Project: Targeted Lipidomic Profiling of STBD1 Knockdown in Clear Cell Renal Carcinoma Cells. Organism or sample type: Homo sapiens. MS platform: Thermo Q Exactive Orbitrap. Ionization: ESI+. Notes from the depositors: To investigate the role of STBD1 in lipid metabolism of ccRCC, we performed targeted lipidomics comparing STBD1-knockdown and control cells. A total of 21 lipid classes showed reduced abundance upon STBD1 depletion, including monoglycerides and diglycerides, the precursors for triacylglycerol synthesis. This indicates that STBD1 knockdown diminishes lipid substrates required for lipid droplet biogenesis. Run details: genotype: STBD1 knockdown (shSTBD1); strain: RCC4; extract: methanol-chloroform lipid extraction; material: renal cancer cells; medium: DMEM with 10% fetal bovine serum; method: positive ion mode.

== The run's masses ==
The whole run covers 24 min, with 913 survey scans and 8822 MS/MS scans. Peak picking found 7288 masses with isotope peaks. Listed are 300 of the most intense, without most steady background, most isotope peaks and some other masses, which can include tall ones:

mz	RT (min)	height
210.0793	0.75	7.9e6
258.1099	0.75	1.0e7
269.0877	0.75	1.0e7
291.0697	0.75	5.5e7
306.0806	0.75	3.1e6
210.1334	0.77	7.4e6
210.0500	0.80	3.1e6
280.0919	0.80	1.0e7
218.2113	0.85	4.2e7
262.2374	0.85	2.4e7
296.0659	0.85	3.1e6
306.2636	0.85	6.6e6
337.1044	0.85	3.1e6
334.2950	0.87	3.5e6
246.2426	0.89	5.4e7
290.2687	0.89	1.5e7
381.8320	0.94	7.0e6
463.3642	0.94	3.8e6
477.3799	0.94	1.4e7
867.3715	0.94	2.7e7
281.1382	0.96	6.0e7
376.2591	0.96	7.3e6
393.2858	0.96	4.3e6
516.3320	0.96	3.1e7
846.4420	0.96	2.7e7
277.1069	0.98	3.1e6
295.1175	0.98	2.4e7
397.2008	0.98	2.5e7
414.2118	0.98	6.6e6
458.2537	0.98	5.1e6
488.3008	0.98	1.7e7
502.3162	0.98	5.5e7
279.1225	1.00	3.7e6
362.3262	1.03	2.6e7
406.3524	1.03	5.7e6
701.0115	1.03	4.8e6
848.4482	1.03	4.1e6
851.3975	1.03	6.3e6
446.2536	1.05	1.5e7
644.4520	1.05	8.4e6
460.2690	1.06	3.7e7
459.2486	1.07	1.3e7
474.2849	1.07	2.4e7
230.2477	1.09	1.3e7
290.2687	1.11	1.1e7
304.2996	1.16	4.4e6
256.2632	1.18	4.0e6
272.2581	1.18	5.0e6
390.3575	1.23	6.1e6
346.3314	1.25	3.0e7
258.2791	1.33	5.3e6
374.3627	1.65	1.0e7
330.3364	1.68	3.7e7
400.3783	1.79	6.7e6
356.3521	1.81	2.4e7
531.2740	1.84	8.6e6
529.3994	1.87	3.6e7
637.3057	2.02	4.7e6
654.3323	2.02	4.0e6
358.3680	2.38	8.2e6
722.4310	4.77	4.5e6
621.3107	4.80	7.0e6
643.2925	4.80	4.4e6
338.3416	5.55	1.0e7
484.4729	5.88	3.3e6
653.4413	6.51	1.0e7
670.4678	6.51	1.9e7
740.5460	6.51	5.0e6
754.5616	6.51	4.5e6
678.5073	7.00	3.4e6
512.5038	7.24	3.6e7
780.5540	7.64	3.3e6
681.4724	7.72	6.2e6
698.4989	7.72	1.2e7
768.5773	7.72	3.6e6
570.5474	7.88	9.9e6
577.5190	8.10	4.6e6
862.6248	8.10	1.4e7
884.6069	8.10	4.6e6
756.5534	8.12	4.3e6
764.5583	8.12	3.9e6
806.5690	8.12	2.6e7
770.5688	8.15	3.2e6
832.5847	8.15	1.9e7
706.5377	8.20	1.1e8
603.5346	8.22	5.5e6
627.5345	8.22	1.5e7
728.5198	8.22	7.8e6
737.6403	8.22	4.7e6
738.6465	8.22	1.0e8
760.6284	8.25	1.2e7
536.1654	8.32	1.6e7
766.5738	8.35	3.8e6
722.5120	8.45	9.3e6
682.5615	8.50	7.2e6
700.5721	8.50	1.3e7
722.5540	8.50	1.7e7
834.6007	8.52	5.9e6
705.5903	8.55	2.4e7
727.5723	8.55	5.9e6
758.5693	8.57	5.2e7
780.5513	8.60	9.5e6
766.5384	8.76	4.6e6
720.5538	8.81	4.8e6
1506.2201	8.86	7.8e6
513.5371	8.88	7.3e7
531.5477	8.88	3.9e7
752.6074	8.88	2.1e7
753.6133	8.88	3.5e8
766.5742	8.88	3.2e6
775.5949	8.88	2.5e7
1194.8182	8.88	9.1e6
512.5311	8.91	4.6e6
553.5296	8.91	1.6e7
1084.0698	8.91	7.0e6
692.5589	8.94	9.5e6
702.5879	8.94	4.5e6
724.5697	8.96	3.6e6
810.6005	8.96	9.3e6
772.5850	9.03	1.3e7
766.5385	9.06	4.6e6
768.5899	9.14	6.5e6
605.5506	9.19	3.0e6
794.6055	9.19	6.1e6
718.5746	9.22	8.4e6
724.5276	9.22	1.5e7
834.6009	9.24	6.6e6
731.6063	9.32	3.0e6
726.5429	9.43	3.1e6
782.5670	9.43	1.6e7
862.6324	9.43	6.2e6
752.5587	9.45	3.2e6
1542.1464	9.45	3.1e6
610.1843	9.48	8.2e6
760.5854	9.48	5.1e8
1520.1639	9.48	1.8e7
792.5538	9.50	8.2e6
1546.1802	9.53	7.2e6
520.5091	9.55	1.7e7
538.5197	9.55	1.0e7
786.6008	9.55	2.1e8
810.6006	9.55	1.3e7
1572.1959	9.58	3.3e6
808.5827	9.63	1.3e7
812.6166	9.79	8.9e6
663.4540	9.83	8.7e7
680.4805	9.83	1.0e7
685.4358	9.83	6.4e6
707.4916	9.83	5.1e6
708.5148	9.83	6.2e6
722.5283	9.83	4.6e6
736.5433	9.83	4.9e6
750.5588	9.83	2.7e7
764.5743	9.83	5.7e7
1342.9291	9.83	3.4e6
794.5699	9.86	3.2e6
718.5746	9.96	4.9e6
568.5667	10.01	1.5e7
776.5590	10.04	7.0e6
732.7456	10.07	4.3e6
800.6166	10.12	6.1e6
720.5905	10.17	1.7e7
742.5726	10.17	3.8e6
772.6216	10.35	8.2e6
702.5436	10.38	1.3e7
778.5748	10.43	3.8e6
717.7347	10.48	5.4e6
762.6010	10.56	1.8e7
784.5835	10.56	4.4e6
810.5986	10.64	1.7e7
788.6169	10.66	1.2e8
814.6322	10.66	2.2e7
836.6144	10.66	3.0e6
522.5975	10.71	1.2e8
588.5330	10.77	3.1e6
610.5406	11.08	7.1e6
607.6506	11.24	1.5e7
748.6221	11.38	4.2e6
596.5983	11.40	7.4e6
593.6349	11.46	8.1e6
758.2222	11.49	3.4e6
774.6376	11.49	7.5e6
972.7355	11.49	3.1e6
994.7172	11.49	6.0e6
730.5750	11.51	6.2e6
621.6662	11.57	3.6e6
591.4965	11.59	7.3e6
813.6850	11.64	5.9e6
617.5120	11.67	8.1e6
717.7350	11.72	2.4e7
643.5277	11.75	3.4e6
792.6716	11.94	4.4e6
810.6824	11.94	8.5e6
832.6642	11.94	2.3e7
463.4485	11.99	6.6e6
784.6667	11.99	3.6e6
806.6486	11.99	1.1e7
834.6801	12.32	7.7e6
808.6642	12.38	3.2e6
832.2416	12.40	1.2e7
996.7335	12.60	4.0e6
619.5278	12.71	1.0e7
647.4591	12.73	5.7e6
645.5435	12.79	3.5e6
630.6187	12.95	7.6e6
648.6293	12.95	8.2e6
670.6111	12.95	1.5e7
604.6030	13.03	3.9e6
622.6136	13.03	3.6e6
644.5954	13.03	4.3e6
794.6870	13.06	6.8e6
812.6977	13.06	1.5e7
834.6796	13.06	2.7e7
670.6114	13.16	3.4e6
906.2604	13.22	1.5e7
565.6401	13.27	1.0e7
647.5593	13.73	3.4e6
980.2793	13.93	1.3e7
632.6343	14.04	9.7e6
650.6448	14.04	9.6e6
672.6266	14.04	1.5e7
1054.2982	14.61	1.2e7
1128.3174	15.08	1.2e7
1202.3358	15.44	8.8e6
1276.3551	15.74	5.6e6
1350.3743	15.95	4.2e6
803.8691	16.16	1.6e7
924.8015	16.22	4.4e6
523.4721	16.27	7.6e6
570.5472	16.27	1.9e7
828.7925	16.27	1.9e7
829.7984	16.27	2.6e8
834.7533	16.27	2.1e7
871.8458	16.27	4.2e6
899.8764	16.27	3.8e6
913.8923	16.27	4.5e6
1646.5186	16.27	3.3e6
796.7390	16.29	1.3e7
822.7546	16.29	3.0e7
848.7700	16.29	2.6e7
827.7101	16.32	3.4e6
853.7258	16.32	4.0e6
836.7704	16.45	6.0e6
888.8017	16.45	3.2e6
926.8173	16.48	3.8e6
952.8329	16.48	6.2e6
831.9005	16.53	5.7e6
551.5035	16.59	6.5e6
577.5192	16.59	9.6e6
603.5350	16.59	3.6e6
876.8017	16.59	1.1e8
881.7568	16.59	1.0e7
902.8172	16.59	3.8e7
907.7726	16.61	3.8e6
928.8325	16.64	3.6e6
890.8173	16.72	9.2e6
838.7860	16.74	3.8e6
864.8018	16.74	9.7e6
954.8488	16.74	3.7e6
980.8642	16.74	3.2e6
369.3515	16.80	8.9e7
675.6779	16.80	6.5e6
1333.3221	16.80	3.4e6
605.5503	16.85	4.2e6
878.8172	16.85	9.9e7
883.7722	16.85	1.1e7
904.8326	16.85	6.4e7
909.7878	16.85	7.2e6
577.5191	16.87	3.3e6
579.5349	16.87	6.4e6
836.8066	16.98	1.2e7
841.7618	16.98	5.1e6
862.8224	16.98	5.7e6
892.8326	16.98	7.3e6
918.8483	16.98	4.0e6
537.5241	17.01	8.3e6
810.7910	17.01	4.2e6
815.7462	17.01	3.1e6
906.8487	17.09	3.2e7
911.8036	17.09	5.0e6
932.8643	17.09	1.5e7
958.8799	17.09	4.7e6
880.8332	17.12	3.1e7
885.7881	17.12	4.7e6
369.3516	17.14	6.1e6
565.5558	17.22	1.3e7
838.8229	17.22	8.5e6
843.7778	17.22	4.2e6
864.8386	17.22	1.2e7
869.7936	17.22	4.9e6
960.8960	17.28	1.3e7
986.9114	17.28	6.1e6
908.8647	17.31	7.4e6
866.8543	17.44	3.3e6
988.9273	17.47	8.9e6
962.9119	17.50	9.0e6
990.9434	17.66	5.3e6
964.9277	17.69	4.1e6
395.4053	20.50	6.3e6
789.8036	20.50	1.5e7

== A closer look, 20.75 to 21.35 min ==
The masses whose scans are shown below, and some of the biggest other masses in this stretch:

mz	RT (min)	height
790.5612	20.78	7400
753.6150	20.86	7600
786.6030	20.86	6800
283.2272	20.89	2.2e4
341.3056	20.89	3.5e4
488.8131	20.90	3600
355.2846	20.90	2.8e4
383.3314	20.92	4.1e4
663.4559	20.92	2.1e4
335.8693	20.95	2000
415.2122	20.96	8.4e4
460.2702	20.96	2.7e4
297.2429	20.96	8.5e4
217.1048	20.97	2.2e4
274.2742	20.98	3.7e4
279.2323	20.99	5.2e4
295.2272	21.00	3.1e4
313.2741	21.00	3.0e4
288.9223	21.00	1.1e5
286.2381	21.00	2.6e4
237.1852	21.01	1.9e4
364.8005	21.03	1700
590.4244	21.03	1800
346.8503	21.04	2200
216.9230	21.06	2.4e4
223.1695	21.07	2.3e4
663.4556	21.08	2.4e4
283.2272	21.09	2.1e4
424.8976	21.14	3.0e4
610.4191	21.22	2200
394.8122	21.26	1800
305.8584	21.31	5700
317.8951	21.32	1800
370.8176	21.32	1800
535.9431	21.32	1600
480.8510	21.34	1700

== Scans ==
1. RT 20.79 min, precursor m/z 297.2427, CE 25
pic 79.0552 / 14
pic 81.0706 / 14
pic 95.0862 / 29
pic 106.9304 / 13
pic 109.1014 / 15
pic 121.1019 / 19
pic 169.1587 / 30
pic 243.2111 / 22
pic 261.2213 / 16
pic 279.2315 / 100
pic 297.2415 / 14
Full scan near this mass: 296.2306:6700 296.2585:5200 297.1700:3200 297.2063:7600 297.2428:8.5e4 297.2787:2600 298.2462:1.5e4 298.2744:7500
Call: The ion is C18H33O3+. Estimated probability 1.00.
Annotated peaks:
- 79.0552 C6H7+
- 81.0706 C6H9+
- 95.0862 C7H11+
- 109.1014 C8H13+ (loss of C10H20O3)
- 121.1019 C9H13+ (loss of C9H20O3)
- 169.1587 C11H21O+ (loss of C7H12O2)
- 243.2111 C18H27+ (loss of 3 H2O)
- 297.2415 C18H33O3+ precursor

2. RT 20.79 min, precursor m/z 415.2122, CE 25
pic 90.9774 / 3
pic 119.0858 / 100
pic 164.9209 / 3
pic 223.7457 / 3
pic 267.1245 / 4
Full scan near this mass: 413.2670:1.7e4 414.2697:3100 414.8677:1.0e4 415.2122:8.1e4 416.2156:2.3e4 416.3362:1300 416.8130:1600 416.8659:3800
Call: [M+H-H2O]+ of C24H32O7; a weak lead is Schizandrin, COc1cc2c(c(OC)c1OC)-c1c(cc(OC)c(OC)c1OC)CC(C)(O)C(C)C2 or something close to it. Estimated probability 0.52.
Candidates for C24H32O7 [M+H-H2O]+, with the chance of each:
- 0.41 Schizandrin, COc1cc2c(c(OC)c1OC)-c1c(cc(OC)c(OC)c1OC)CC(C)(O)C(C)C2
- 0.59 other
Annotated peaks:
- 119.0858 C9H11+

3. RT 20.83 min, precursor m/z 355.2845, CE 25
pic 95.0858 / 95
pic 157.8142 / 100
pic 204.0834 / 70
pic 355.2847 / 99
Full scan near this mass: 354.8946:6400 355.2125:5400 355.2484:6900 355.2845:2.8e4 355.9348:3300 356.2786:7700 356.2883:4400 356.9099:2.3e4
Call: Tentative composition C21H39O4+.

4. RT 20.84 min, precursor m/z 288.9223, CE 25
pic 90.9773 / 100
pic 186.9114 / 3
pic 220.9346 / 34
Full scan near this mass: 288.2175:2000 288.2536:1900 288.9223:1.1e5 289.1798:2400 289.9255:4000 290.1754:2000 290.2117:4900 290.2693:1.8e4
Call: Likely inorganic or metal-containing ion. Estimated probability 0.80.

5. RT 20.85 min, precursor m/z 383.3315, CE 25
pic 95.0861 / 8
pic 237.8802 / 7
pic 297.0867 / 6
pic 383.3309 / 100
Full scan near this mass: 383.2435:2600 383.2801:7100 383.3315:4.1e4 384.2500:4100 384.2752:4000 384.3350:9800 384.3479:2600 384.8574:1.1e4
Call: Tentative composition C27H43O+. This scan alone may not settle the call.

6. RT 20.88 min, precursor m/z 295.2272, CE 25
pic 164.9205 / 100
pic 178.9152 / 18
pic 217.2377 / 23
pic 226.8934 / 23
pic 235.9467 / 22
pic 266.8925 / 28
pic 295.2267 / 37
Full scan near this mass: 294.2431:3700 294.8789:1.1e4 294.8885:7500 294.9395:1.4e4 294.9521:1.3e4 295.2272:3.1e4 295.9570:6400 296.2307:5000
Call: Tentative composition C18H31O3+. This scan alone may not settle the call. Some main peaks are unassigned, so the spectrum may be mixed. The spectrum may be mixed.

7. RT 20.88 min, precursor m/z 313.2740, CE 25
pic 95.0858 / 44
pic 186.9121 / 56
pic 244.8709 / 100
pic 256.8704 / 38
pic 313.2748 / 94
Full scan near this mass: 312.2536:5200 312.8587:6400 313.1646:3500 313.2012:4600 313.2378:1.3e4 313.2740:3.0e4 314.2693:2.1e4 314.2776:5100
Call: Tentative composition C19H37O3+.

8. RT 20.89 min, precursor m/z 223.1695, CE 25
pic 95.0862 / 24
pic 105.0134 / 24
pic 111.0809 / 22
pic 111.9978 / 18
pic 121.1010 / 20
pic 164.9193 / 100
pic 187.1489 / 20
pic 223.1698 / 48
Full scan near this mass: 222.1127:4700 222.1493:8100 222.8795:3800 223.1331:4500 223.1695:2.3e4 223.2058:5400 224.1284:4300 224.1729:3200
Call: Tentative composition C14H23O2+. This scan alone may not settle the call.

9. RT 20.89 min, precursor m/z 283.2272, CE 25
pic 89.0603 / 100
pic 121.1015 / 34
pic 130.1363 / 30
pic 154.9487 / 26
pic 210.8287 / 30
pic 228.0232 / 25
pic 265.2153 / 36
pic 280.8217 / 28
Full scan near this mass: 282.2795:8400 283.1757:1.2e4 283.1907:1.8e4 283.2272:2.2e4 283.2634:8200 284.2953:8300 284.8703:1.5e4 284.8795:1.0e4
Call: Ion C17H31O3+, likely [M+H]+ of C17H30O3; structure open. This scan alone may not settle the call. Estimated probability 0.81. The spectrum may be mixed.
Annotated peaks:
- 121.1015 C9H13+ (loss of C8H18O3)

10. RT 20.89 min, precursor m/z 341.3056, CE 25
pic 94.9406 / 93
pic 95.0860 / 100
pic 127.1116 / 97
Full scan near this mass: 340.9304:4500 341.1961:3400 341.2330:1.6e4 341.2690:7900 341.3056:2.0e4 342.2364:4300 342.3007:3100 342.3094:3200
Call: Tentative composition C21H41O3+. Estimated probability 0.90. The spectrum may be mixed.
Annotated peaks:
- 95.0860 C7H11+
- 127.1116 C8H15O+

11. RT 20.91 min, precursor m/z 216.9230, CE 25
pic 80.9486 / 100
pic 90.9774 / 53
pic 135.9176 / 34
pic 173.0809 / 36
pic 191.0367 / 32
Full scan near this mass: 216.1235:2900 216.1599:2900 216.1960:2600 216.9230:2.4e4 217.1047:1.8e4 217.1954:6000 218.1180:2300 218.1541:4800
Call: Likely inorganic or metal-containing ion. Estimated probability 0.65. The spectrum may be mixed.

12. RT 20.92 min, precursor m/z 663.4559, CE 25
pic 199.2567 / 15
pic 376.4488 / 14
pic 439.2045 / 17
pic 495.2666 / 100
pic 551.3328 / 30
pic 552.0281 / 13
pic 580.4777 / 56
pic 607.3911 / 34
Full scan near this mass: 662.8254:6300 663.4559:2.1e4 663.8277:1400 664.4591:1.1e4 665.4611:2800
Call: Likely Tris(2,4-di-tert-butylphenyl)phosphate, CC(C)(C)c1ccc(OP(=O)(Oc2ccc(C(C)(C)C)cc2C(C)(C)C)Oc2ccc(C(C)(C)C)cc2C(C)(C)C)c(C(C)(C)C)c1 (C42H63O4P, [M+H]+). Estimated probability 0.76. Class: Organic phosphoric acids and derivatives.
Candidates for C42H63O4P [M+H]+, with the chance of each:
- 0.76 Tris(2,4-di-tert-butylphenyl)phosphate, CC(C)(C)c1ccc(OP(=O)(Oc2ccc(C(C)(C)C)cc2C(C)(C)C)Oc2ccc(C(C)(C)C)cc2C(C)(C)C)c(C(C)(C)C)c1
- 0.04 tris(3,5-ditert-butylphenyl) phosphate, CC(C)(C)c1cc(OP(=O)(Oc2cc(C(C)(C)C)cc(C(C)(C)C)c2)Oc2cc(C(C)(C)C)cc(C(C)(C)C)c2)cc(C(C)(C)C)c1
- 0.20 other
Annotated peaks:
- 439.2045 C26H32O4P+
- 495.2666 C30H40O4P+ (loss of C12H24)
- 551.3328 C34H48O4P+ (loss of C8H16)

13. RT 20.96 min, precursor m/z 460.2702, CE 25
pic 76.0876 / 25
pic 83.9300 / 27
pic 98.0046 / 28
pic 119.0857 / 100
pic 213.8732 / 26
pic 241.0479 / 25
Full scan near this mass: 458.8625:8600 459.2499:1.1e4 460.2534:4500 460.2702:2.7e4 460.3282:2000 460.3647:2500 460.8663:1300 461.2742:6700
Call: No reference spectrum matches. No confident formula. Low-mass fragments fit 119.0857 C9H11+, 76.0876 C2H10N3+.

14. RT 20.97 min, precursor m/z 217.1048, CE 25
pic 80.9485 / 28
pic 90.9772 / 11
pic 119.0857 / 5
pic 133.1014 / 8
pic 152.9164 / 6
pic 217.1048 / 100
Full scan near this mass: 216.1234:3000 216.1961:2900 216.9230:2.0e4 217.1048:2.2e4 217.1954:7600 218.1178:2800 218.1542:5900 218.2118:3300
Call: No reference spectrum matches. No confident formula. Low-mass fragments fit 133.1014 C10H13+, 119.0857 C9H11+. The spectrum may be mixed.

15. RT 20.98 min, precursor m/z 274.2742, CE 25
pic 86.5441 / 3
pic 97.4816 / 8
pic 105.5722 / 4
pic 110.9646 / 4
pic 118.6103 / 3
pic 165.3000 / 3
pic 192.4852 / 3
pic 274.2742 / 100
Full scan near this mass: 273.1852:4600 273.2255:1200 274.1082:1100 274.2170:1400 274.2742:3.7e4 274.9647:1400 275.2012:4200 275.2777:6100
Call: Tentative composition C16H36NO2+. This scan alone may not settle the call.

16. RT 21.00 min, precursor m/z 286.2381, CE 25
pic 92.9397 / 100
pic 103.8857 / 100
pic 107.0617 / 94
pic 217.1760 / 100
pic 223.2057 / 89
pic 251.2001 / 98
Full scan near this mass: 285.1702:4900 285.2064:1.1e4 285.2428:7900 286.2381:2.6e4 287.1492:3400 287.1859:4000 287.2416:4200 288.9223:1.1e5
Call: The ion is C16H32NO3+. This scan alone may not settle the call. Some main peaks are unassigned, so the spectrum may be mixed.

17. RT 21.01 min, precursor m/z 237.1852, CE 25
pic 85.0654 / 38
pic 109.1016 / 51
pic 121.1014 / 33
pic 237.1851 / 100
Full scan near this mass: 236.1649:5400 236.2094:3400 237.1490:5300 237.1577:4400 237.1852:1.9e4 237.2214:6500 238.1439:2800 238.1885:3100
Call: The ion is C15H25O2+. Estimated probability 0.99.
Annotated peaks:
- 85.0654 C5H9O+ (loss of C10H16O)
- 109.1016 C8H13+ (loss of C7H12O2)
- 121.1014 C9H13+ (loss of C6H12O2)
- 237.1851 C15H25O2+ precursor

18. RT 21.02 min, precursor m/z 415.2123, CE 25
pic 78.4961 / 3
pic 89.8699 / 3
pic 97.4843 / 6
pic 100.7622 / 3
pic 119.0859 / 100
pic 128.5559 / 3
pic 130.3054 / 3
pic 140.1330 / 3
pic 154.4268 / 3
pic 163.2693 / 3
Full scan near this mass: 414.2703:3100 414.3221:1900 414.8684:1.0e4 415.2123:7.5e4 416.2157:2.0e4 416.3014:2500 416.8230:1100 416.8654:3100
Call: Tentative composition C24H31O6+. Estimated probability 0.52.
Candidates for C24H32O7 [M+H-H2O]+, with the chance of each:
- 0.34 Schizandrin, COc1cc2c(c(OC)c1OC)-c1c(cc(OC)c(OC)c1OC)CC(C)(O)C(C)C2
- 0.66 other
Annotated peaks:
- 119.0859 C9H11+

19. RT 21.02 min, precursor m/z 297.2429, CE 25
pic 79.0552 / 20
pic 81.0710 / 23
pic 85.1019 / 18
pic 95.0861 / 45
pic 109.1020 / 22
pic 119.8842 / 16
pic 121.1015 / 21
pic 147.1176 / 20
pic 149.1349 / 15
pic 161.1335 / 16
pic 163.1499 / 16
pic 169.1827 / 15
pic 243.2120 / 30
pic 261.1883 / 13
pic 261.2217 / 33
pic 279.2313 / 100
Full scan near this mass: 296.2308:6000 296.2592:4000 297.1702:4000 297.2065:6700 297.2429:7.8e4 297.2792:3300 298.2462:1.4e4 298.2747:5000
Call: The ion is C18H33O3+. Estimated probability 1.00.
Annotated peaks:
- 79.0552 C6H7+
- 81.0710 C6H9+
- 85.1019 C6H13+
- 95.0861 C7H11+
- 109.1020 C8H13+ (loss of C10H20O3)
- 121.1015 C9H13+ (loss of C9H20O3)
- 147.1176 C11H15+
- 161.1335 C12H17+
- 243.2120 C18H27+ (loss of 3 H2O)
- 261.2217 C18H29O+ (loss of 2 H2O)

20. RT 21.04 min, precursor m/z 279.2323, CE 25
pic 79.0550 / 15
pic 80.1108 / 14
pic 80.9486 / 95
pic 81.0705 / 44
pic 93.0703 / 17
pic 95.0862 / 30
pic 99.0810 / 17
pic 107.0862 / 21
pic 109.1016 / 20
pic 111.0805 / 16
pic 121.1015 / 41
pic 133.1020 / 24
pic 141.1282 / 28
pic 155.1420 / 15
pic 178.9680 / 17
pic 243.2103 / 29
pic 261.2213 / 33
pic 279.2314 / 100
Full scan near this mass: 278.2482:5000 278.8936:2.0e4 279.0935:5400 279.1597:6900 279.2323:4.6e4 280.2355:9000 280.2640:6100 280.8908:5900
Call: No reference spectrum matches. No confident formula. Low-mass fragments fit 141.1282 C9H17O+, 133.1020 C10H13+, 121.1015 C9H13+, 109.1016 C8H13+, 107.0862 C8H11+, 99.0810 C6H11O+, 95.0862 C7H11+, 93.0703 C7H9+, 81.0705 C6H9+, 79.0550 C6H7+.

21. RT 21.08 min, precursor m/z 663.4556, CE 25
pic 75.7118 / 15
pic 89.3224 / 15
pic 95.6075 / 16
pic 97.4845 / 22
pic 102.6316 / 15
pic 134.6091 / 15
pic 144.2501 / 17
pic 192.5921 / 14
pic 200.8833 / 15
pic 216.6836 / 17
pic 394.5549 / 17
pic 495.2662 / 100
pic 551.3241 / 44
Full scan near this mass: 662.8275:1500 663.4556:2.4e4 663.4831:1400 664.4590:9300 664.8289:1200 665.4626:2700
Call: Tentatively Tris(2,4-di-tert-butylphenyl)phosphate, CC(C)(C)c1ccc(OP(=O)(Oc2ccc(C(C)(C)C)cc2C(C)(C)C)Oc2ccc(C(C)(C)C)cc2C(C)(C)C)c(C(C)(C)C)c1 (C42H63O4P, [M+H]+). Some main peaks are unassigned, so the spectrum may be mixed.

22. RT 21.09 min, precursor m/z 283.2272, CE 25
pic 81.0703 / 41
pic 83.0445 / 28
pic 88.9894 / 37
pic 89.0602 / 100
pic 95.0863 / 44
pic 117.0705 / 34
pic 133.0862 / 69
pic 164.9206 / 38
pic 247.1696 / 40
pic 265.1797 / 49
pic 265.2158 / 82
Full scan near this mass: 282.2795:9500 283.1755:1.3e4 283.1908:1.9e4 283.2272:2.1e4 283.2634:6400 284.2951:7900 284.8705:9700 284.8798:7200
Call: Ion C17H31O3+, likely [M+H]+ of C17H30O3; structure open. This scan alone may not settle the call. Estimated probability 0.81. The spectrum may be mixed.
Annotated peaks:
- 81.0703 C6H9+
- 95.0863 C7H11+ (loss of C10H20O3)
- 117.0705 C9H9+

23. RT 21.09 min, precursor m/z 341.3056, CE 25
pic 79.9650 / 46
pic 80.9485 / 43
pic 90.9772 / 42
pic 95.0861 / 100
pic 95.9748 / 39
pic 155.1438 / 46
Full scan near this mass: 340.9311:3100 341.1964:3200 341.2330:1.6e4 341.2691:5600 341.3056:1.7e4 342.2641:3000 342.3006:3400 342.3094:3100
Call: Tentative composition C21H41O3+. The spectrum may be mixed.

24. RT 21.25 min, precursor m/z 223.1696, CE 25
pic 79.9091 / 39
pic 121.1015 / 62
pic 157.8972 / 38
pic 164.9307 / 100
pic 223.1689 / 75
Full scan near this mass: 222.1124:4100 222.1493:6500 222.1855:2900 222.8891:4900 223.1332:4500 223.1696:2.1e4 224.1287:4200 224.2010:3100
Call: Tentative composition C14H23O2+. This scan alone may not settle the call. The spectrum may be mixed.

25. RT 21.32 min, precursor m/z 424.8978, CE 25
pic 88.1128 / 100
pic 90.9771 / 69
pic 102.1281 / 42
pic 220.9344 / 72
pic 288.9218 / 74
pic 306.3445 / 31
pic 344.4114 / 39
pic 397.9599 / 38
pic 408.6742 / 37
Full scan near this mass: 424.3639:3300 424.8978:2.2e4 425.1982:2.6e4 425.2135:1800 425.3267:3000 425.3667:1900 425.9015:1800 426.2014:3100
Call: Likely inorganic or metal-containing ion. Estimated probability 0.80. The spectrum may be mixed.

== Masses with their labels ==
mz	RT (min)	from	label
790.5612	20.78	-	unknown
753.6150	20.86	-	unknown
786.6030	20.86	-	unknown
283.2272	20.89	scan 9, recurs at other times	probably C17H30O3 [M+H]+ (the spectrum may be mixed) (perhaps background, or a peak's tail)
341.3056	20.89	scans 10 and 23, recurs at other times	tentatively C21H41O3+ (the spectrum may be mixed) (perhaps background, or a peak's tail)
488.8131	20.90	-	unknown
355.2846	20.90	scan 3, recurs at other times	tentatively C21H39O4+ (perhaps background, or a peak's tail)
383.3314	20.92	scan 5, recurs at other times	tentatively C27H43O+ (perhaps background, or a peak's tail)
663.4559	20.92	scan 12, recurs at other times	likely Tris(2,4-di-tert-butylphenyl)phosphate, C42H63O4P [M+H]+, usually a lab contaminant (perhaps background, or a peak's tail)
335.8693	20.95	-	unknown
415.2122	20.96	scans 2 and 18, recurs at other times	tentatively Schizandrin or an isomer, C24H32O7 [M+H-H2O]+ (perhaps background, or a peak's tail)
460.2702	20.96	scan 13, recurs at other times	unknown (perhaps background, or a peak's tail)
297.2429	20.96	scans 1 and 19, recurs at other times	C18H33O3+ (perhaps background, or a peak's tail)
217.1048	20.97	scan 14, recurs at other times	unknown (perhaps background, or a peak's tail)
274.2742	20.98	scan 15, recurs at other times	tentatively C16H36NO2+ (perhaps background, or a peak's tail)
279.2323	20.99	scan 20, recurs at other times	unknown (perhaps background, or a peak's tail)
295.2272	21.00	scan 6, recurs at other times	tentatively C18H31O3+ (the spectrum may be mixed) (perhaps background, or a peak's tail)
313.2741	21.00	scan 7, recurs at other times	tentatively C19H37O3+ (perhaps background, or a peak's tail)
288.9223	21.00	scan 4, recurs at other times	probably an inorganic or metal-containing ion (perhaps background, or a peak's tail)
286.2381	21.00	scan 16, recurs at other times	probably C16H32NO3+ (the spectrum may be mixed) (perhaps background, or a peak's tail)
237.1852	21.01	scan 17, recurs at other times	C15H25O2+ (perhaps background, or a peak's tail)
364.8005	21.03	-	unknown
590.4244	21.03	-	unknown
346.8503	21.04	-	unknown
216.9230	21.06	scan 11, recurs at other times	probably an inorganic or metal-containing ion (perhaps background, or a peak's tail)
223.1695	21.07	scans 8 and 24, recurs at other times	tentatively C14H23O2+ (perhaps background, or a peak's tail)
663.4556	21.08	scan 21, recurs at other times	tentatively Tris(2,4-di-tert-butylphenyl)phosphate, C42H63O4P [M+H]+ (the spectrum may be mixed), usually a lab contaminant (perhaps background, or a peak's tail)
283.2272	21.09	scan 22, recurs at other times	probably C17H30O3 [M+H]+ (the spectrum may be mixed) (perhaps background, or a peak's tail)
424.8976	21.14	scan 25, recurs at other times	probably an inorganic or metal-containing ion (perhaps background, or a peak's tail)
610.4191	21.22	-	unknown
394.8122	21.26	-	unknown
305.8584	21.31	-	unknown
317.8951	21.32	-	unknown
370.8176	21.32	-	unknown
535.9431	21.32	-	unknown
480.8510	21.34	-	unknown